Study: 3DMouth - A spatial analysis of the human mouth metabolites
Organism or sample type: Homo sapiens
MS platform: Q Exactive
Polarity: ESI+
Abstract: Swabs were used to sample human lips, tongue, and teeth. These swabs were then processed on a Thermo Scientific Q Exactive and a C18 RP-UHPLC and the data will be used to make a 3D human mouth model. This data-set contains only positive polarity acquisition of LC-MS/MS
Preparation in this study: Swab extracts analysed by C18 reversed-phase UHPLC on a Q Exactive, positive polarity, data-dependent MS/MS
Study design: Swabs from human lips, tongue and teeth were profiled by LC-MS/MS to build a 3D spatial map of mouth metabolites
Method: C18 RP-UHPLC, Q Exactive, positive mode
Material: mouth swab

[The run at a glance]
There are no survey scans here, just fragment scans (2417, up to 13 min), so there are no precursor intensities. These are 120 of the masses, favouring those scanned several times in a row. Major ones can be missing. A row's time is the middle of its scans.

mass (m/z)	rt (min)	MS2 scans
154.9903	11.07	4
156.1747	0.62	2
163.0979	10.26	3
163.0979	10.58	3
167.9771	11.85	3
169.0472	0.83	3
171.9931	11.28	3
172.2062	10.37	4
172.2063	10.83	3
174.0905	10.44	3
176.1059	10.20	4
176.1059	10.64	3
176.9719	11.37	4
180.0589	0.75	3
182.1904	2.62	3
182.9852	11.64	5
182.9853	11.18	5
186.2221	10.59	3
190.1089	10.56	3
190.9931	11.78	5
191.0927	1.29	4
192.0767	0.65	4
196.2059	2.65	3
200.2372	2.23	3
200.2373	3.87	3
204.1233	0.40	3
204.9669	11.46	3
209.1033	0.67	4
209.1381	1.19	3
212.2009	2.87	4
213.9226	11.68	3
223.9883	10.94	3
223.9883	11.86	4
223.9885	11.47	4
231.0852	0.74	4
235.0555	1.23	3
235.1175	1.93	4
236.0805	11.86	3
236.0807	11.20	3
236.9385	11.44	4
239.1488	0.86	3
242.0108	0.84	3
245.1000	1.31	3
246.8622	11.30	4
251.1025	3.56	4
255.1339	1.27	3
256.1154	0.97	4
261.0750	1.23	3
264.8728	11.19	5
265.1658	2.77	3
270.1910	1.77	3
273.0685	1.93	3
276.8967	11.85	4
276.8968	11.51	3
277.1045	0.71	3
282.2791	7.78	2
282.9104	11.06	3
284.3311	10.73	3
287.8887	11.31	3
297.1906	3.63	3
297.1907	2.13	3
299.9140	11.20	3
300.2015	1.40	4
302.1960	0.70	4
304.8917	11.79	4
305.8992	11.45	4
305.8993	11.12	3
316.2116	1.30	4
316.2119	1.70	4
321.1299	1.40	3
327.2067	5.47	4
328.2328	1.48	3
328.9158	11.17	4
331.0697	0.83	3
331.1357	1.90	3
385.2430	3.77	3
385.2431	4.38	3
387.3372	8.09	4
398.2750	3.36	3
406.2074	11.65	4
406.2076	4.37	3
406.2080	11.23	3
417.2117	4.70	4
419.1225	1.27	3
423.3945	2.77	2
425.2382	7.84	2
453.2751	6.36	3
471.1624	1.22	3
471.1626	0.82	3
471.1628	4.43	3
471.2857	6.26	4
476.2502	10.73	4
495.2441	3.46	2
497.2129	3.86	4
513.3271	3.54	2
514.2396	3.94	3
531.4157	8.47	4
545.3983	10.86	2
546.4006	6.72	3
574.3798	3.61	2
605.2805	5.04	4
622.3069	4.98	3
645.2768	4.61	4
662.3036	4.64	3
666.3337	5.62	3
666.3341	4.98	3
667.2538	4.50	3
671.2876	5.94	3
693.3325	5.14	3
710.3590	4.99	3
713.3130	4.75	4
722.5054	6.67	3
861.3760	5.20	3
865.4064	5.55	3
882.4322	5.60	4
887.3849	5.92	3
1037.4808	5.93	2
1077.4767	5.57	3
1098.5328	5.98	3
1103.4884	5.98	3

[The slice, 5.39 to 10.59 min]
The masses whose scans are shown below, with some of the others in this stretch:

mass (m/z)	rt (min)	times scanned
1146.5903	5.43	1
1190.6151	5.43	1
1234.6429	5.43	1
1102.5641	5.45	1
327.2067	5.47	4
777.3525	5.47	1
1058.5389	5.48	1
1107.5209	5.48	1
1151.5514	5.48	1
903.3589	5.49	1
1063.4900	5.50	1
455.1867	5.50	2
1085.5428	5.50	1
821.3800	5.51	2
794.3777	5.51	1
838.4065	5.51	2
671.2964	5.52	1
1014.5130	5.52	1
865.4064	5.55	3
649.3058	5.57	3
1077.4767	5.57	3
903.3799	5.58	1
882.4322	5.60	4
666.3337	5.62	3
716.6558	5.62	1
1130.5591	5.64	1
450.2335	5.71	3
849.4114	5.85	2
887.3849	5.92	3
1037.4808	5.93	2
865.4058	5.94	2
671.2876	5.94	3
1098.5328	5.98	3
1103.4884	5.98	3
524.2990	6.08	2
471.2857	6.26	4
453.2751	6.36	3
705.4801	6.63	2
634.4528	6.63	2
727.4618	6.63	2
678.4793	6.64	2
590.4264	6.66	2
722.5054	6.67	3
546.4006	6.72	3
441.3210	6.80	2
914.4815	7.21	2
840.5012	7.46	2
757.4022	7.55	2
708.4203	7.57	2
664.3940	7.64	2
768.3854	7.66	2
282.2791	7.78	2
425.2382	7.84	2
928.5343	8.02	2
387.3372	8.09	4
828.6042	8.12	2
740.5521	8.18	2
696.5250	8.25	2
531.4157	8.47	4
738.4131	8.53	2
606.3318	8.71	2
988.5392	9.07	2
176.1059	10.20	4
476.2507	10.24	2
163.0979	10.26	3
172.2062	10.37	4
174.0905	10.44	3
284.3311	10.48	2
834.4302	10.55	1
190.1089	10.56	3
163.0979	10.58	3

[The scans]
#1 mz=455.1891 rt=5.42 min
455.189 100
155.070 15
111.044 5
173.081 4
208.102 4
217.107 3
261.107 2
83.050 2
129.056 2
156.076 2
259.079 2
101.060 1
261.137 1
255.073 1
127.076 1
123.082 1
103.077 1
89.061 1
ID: [M+Na]+ of C20H32O10; a weak lead is 1,4,7,14,17,20-hexaoxacyclohexacosane-8,13,21,26-tetrone, O=C1CCCCC(=O)OCCOCCOC(=O)CCCCC(=O)OCCOCCO1 or something close to it. Class: Carboxylic acids and derivatives. This ion alone may not settle the call.
Assigned peaks:
- 83.050 = C5H7O+
- 101.060 = C5H9O2+
- 111.044 = C6H7O2+
- 127.076 = C7H11O2+
- 217.107 = C10H17O5+
- 259.079 = C9H16NaO7+
- 455.189 = precursor

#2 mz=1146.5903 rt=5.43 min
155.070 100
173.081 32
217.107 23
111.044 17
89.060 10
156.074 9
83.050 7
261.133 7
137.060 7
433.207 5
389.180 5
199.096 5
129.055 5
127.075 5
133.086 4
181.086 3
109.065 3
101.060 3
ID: C52H92NO26+; most likely C26H44O13 as [2M+NH4]+. No structure assigned. Class: Carboxylic acids and derivatives. This ion alone may not settle the call.
Assigned peaks:
- 83.050 = C5H7O+
- 89.060 = C4H9O2+
- 111.044 = C6H7O2+
- 127.075 = C7H11O2+
- 129.055 = C6H9O3+
- 137.060 = C8H9O2+
- 199.096 = C10H15O4+
- 217.107 = C10H17O5+
- 261.133 = C12H21O6+
- 389.180 = C18H29O9+
- 433.207 = C20H33O10+

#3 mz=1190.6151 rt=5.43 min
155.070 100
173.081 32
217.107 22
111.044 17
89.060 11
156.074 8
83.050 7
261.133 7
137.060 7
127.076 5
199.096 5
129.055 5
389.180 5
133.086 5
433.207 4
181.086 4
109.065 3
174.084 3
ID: Fragments with one fitting formula: 89.060 C4H9O2+, 83.050 C5H7O+. Formula: undetermined. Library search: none.

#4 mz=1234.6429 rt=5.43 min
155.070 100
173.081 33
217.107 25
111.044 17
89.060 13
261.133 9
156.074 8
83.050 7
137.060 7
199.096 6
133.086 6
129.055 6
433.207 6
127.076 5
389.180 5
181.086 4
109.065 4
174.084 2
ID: Tentative composition C56H100NO28+. This ion alone may not settle the call.
Assigned peaks:
- 83.050 = C5H7O+
- 89.060 = C4H9O2+
- 111.044 = C6H7O2+
- 127.076 = C7H11O2+
- 129.055 = C6H9O3+
- 137.060 = C8H9O2+
- 199.096 = C10H15O4+
- 217.107 = C10H17O5+
- 261.133 = C12H21O6+
- 389.180 = C18H29O9+
- 433.207 = C20H33O10+

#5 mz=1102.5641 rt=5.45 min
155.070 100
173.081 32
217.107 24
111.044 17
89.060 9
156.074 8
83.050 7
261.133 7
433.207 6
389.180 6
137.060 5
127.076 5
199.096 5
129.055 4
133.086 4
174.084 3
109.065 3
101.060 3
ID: Fragments with one fitting formula: 89.060 C4H9O2+, 83.050 C5H7O+. Formula: undetermined. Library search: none.

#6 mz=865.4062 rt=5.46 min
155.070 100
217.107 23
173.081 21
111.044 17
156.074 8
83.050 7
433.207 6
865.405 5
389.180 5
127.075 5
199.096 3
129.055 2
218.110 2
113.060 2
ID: Tentative composition C40H65O20+.
Assigned peaks:
- 83.050 = C5H7O+
- 111.044 = C6H7O2+
- 127.075 = C7H11O2+
- 217.107 = C10H17O5+
- 389.180 = C18H29O9+
- 433.207 = C20H33O10+
- 865.405 = precursor

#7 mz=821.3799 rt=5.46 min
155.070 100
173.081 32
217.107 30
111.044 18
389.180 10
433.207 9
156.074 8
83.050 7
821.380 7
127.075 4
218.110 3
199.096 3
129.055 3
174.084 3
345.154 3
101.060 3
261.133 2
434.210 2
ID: Tentative composition C38H61O19+.
Ranked candidates for C38H60O19 [M+H]+:
- O=C1CCCCC(=O)OCCOCCOC(=O)CCCCC(=O)OCCOC(=O)CCCCC(=O)OCCOCCOC(=O)CCCCC(=O)OCCOCCO1 (in silico), p=18%
- other, p=82%
Assigned peaks:
- 83.050 = C5H7O+
- 111.044 = C6H7O2+
- 217.107 = C10H17O5+
- 389.180 = C18H29O9+
- 433.207 = C20H33O10+
- 821.380 = precursor

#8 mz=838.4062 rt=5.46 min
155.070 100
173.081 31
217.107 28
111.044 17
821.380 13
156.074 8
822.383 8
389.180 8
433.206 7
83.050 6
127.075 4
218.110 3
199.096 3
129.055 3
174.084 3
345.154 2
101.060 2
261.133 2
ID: C38H64NO19+; most likely C38H60O19 as [M+NH4]+. No structure assigned.
Assigned peaks:
- 83.050 = C5H7O+
- 111.044 = C6H7O2+
- 127.075 = C7H11O2+
- 217.107 = C10H17O5+
- 389.180 = C18H29O9+
- 433.206 = C20H33O10+
- 821.380 = C38H61O19+ loss of NH3
- 822.383 = C37H60NO19+ loss of CH4

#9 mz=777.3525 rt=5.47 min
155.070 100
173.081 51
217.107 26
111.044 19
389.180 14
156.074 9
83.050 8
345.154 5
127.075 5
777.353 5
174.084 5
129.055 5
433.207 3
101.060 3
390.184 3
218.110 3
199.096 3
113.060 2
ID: C36H57O18+; most likely C18H28O9 as [2M+H]+. No structure assigned. This ion alone may not settle the call.
Assigned peaks:
- 83.050 = C5H7O+
- 111.044 = C6H7O2+
- 127.075 = C7H11O2+
- 129.055 = C6H9O3+
- 217.107 = C10H17O5+
- 345.154 = C16H25O8+
- 389.180 = C18H29O9+
- 777.353 = precursor

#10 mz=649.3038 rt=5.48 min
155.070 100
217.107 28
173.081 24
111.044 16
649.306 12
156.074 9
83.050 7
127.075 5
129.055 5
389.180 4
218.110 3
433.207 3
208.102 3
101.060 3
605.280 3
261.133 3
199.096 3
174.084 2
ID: Tentative composition C30H49O15+.
Ranked candidates for C30H48O15 [M+H]+:
- O=C1CCCCC(=O)OCCOCCOC(=O)CCCCC(=O)OCCOCCOC(=O)CCCCC(=O)OCCOCCO1 (in silico), p=22%
- other, p=78%
Assigned peaks:
- 83.050 = C5H7O+
- 111.044 = C6H7O2+
- 127.075 = C7H11O2+
- 129.055 = C6H9O3+
- 217.107 = C10H17O5+
- 649.306 = precursor

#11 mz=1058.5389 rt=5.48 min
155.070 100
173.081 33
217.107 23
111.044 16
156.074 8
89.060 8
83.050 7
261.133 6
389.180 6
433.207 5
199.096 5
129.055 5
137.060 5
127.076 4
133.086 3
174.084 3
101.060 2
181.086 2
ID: Tentative composition C48H84NO24+.
Assigned peaks:
- 83.050 = C5H7O+
- 89.060 = C4H9O2+
- 111.044 = C6H7O2+
- 127.076 = C7H11O2+
- 129.055 = C6H9O3+
- 137.060 = C8H9O2+
- 199.096 = C10H15O4+
- 217.107 = C10H17O5+
- 261.133 = C12H21O6+
- 389.180 = C18H29O9+
- 433.207 = C20H33O10+

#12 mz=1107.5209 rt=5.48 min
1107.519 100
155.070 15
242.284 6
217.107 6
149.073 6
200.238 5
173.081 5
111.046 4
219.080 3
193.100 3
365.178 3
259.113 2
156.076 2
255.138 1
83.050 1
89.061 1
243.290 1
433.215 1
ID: Fragments with one fitting formula: 89.061 C4H9O2+, 83.050 C5H7O+. Formula: undetermined. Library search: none.

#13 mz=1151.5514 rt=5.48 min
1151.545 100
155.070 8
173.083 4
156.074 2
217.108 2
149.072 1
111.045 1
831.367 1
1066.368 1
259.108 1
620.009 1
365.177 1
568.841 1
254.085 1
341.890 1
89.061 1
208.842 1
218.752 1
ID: Tentative composition C52H88NaO26+. This ion alone may not settle the call.
Assigned peaks:
- 111.045 = C6H7O2+
- 217.108 = C10H17O5+
- 365.177 = C23H25O4+
- 1151.545 = precursor

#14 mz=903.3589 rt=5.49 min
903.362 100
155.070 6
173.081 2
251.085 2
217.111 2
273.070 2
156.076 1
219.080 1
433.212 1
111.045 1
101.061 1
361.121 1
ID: Tentative composition C40H64KO20+. This ion alone may not settle the call.
Assigned peaks:
- 101.061 = C5H9O2+
- 219.080 = C11H16KO2+
- 251.085 = C15H16KO+
- 361.121 = C21H22KO3+
- 903.362 = precursor

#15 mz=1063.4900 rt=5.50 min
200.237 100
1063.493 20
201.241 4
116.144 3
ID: Tentative composition C48H80NaO24+. This ion alone may not settle the call. Some main peaks are unassigned, so the spectrum may be mixed.

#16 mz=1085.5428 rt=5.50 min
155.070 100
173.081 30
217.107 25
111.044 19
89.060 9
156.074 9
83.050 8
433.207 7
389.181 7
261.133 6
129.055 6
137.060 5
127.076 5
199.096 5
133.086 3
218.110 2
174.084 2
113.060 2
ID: Fragments with one fitting formula: 89.060 C4H9O2+, 83.050 C5H7O+. Formula: undetermined. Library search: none.

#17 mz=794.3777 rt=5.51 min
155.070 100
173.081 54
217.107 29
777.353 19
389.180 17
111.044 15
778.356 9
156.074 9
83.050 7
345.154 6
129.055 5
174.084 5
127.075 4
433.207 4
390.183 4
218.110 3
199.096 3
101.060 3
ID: Appears at about the same time as scan 9, and together they fit one molecule, C18H28O9, as [2M+H]+ there and [2M+NH4]+ here. The ion is then C36H60NO18+.
Assigned peaks:
- 83.050 = C5H7O+
- 111.044 = C6H7O2+
- 127.075 = C7H11O2+
- 129.055 = C6H9O3+
- 217.107 = C10H17O5+
- 345.154 = C16H25O8+
- 389.180 = C18H29O9+
- 777.353 = C36H57O18+ loss of NH3

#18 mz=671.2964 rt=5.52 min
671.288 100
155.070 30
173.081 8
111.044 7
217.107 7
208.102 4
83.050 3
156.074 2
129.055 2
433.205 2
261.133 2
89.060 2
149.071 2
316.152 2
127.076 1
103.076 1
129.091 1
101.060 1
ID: Fragments with one fitting formula: 89.060 C4H9O2+, 83.050 C5H7O+. Formula: undetermined. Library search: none.

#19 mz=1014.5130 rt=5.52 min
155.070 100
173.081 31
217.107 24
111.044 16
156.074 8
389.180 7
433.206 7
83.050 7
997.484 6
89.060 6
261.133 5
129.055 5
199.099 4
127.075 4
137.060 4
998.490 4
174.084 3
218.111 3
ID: Fragments with one fitting formula: 89.060 C4H9O2+, 83.050 C5H7O+. Formula: undetermined. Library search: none.

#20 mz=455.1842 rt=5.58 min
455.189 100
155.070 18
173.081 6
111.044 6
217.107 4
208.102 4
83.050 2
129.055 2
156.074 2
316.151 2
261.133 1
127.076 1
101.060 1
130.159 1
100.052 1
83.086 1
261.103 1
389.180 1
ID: Fragments with one fitting formula: 130.159 C8H20N+, 101.060 C5H9O2+, 83.050 C5H7O+. Formula: undetermined. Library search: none.

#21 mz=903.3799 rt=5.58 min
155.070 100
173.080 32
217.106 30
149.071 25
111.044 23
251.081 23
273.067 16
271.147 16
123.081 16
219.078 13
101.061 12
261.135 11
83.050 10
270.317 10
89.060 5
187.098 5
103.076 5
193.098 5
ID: Fragments with one fitting formula: 123.081 C8H11O+, 103.076 C5H11O2+, 101.061 C5H9O2+, 89.060 C4H9O2+, 83.050 C5H7O+. Formula: undetermined. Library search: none.

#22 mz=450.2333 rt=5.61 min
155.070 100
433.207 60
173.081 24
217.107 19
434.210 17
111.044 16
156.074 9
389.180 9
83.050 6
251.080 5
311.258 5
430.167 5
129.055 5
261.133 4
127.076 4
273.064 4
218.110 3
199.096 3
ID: Likely 1,4,7,14,17,20-hexaoxacyclohexacosane-8,13,21,26-tetrone, O=C1CCCCC(=O)OCCOCCOC(=O)CCCCC(=O)OCCOCCO1 (C20H32O10, [M+NH4]+). Class: Carboxylic acids and derivatives.
Ranked candidates for C20H32O10 [M+NH4]+:
- 1,4,7,14,17,20-hexaoxacyclohexacosane-8,13,21,26-tetrone, O=C1CCCCC(=O)OCCOCCOC(=O)CCCCC(=O)OCCOCCO1, p=73%
- other, p=27%
Assigned peaks:
- 83.050 = C5H7O+
- 111.044 = C6H7O2+
- 129.055 = C6H9O3+
- 217.107 = C10H17O5+
- 389.180 = C18H29O9+ loss of C2H7NO
- 433.207 = C20H33O10+ loss of NH3

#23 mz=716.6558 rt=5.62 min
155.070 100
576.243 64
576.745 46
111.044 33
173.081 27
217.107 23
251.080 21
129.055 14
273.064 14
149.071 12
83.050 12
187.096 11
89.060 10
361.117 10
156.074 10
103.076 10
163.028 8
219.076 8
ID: Fragments with one fitting formula: 103.076 C5H11O2+, 89.060 C4H9O2+, 83.050 C5H7O+. Formula: undetermined. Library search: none.

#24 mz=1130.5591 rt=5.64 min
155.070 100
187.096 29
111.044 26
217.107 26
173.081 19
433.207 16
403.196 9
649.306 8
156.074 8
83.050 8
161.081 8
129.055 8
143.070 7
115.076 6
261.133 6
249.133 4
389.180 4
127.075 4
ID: Tentative composition C51H88NO26+.
Assigned peaks:
- 83.050 = C5H7O+
- 111.044 = C6H7O2+
- 115.076 = C6H11O2+
- 127.075 = C7H11O2+
- 129.055 = C6H9O3+
- 143.070 = C7H11O3+
- 161.081 = C7H13O4+
- 187.096 = C9H15O4+
- 217.107 = C10H17O5+
- 249.133 = C11H21O6+
- 261.133 = C12H21O6+
- 389.180 = C18H29O9+
- 403.196 = C19H31O9+
- 433.207 = C20H33O10+
- 649.306 = C30H49O15+

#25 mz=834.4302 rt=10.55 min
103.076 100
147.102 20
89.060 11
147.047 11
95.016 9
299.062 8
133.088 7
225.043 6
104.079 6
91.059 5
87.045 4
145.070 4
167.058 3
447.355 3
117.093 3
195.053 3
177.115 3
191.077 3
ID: Fragments with one fitting formula: 103.076 C5H11O2+, 89.060 C4H9O2+. Formula: undetermined. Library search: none.

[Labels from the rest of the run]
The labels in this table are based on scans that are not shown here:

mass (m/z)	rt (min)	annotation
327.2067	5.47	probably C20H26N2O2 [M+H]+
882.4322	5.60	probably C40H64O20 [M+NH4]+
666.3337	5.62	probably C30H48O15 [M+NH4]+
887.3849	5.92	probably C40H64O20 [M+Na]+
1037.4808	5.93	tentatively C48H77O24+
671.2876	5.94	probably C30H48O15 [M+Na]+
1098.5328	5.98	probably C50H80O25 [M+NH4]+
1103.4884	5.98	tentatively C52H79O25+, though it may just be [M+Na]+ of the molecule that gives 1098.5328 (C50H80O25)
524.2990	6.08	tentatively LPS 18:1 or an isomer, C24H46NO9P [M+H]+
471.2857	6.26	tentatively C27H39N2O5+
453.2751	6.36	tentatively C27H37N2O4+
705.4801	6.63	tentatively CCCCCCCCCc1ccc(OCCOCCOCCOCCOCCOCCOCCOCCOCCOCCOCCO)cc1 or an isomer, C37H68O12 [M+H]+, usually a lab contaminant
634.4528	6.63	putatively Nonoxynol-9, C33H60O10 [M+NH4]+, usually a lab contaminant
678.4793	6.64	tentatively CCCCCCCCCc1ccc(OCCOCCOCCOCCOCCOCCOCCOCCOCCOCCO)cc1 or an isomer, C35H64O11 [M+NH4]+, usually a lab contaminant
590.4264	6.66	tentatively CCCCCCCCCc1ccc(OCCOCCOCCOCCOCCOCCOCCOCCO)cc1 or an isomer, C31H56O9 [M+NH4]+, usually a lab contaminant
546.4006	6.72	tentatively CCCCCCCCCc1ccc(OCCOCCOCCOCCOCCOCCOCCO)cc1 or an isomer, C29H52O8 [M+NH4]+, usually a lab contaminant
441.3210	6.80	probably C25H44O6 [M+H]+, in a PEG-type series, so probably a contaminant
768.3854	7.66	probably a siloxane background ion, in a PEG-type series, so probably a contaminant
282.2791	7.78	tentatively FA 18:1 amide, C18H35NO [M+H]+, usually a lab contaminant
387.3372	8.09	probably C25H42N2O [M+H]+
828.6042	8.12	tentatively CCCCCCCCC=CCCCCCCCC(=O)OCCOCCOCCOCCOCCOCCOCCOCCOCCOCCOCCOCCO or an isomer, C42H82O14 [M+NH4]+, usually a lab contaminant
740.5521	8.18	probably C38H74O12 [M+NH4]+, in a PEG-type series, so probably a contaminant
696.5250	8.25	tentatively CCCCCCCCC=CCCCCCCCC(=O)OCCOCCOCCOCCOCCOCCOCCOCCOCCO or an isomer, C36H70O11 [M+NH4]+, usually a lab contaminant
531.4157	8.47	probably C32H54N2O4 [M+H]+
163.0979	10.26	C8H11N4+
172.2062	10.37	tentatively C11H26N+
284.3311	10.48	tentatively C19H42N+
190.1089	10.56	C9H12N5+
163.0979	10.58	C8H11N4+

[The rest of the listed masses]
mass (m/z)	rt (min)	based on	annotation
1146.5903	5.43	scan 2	probably C26H44O13 [2M+NH4]+, in a PEG-type series, so probably a contaminant
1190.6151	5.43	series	probably an ethoxylated polymer, in a series with steps of C2H4O
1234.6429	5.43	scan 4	tentatively C56H100NO28+, in a PEG-type series, so probably a contaminant
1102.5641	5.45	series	probably an ethoxylated polymer, in a series with steps of C2H4O
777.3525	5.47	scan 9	probably C18H28O9 [2M+H]+
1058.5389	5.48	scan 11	tentatively C48H84NO24+, in a PEG-type series, so probably a contaminant
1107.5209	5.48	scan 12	unlabelled
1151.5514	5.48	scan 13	tentatively C52H88NaO26+
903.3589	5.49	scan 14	tentatively C40H64KO20+
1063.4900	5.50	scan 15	tentatively C48H80NaO24+ (the spectrum may be mixed)
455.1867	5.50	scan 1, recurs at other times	tentatively 1,4,7,14,17,20-hexaoxacyclohexacosane-8,13,21,26-tetrone or an isomer, C20H32O10 [M+Na]+, usually a lab contaminant (perhaps background, or a peak's tail)
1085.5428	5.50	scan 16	unlabelled
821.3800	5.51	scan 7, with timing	probably [M+H]+ of the molecule that gives 838.4065 (C38H60O19)
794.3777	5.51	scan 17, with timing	probably [2M+NH4]+ of the molecule that gives 777.3525 (C18H28O9)
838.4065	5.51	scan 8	probably C38H60O19 [M+NH4]+
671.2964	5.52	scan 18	unlabelled
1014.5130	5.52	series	probably an ethoxylated polymer, in a series with steps of C2H4O
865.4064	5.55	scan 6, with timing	probably [M+H]+ of the molecule that gives 882.4322 (C40H64O20)
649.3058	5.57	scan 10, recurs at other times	tentatively C30H49O15+ (perhaps background, or a peak's tail)
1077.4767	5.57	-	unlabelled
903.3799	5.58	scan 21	unlabelled
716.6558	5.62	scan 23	unlabelled
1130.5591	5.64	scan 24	tentatively C51H88NO26+
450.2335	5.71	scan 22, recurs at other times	likely 1,4,7,14,17,20-hexaoxacyclohexacosane-8,13,21,26-tetrone, C20H32O10 [M+NH4]+, usually a lab contaminant (perhaps background, or a peak's tail)
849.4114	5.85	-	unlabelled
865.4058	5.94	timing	probably [M+H]+ of the molecule that gives 887.3849 (C40H64O20)
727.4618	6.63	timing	probably [M+Na]+ of the molecule that gives 705.4801 (C37H68O12), usually a lab contaminant
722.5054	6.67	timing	probably [M+NH4]+ of the molecule that gives 705.4801 (C37H68O12), usually a lab contaminant
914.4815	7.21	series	probably an ethoxylated polymer, in a series with steps of C2H4O
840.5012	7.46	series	probably an ethoxylated polymer, in a series with steps of C2H4O
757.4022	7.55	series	probably an ethoxylated polymer, in a series with steps of C2H4O
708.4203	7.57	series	probably an ethoxylated polymer, in a series with steps of C2H4O
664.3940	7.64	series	probably an ethoxylated polymer, in a series with steps of C2H4O
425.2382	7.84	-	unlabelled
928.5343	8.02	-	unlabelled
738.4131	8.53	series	probably an ethoxylated polymer, in a series with steps of C2H4O
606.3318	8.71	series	probably an ethoxylated polymer, in a series with steps of C2H4O
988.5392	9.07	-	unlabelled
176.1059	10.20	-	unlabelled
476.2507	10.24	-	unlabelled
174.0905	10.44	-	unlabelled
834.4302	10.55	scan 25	unlabelled

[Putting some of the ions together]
- At 5.47 min, 2 masses probably come from one molecule, C18H28O9: 777.3525 [2M+H]+ and 794.3777 [2M+NH4]+.
- At 5.51 min, 2 masses probably come from one molecule, C38H60O19: 838.4065 [M+NH4]+ and 821.3800 [M+H]+.
- At 5.60 min, 2 masses probably come from one molecule, C40H64O20: 882.4322 [M+NH4]+ and 865.4064 [M+H]+.
- At 5.92 min, 2 masses probably come from one molecule, C40H64O20: 887.3849 [M+Na]+ and 865.4058 [M+H]+.
- At 6.63 min, 3 masses probably come from one molecule, tentatively CCCCCCCCCc1ccc(OCCOCCOCCOCCOCCOCCOCCOCCOCCOCCOCCO)cc1 or an isomer (C37H68O12), usually a lab contaminant: 705.4801 [M+H]+, 727.4618 [M+Na]+ and 722.5054 [M+NH4]+.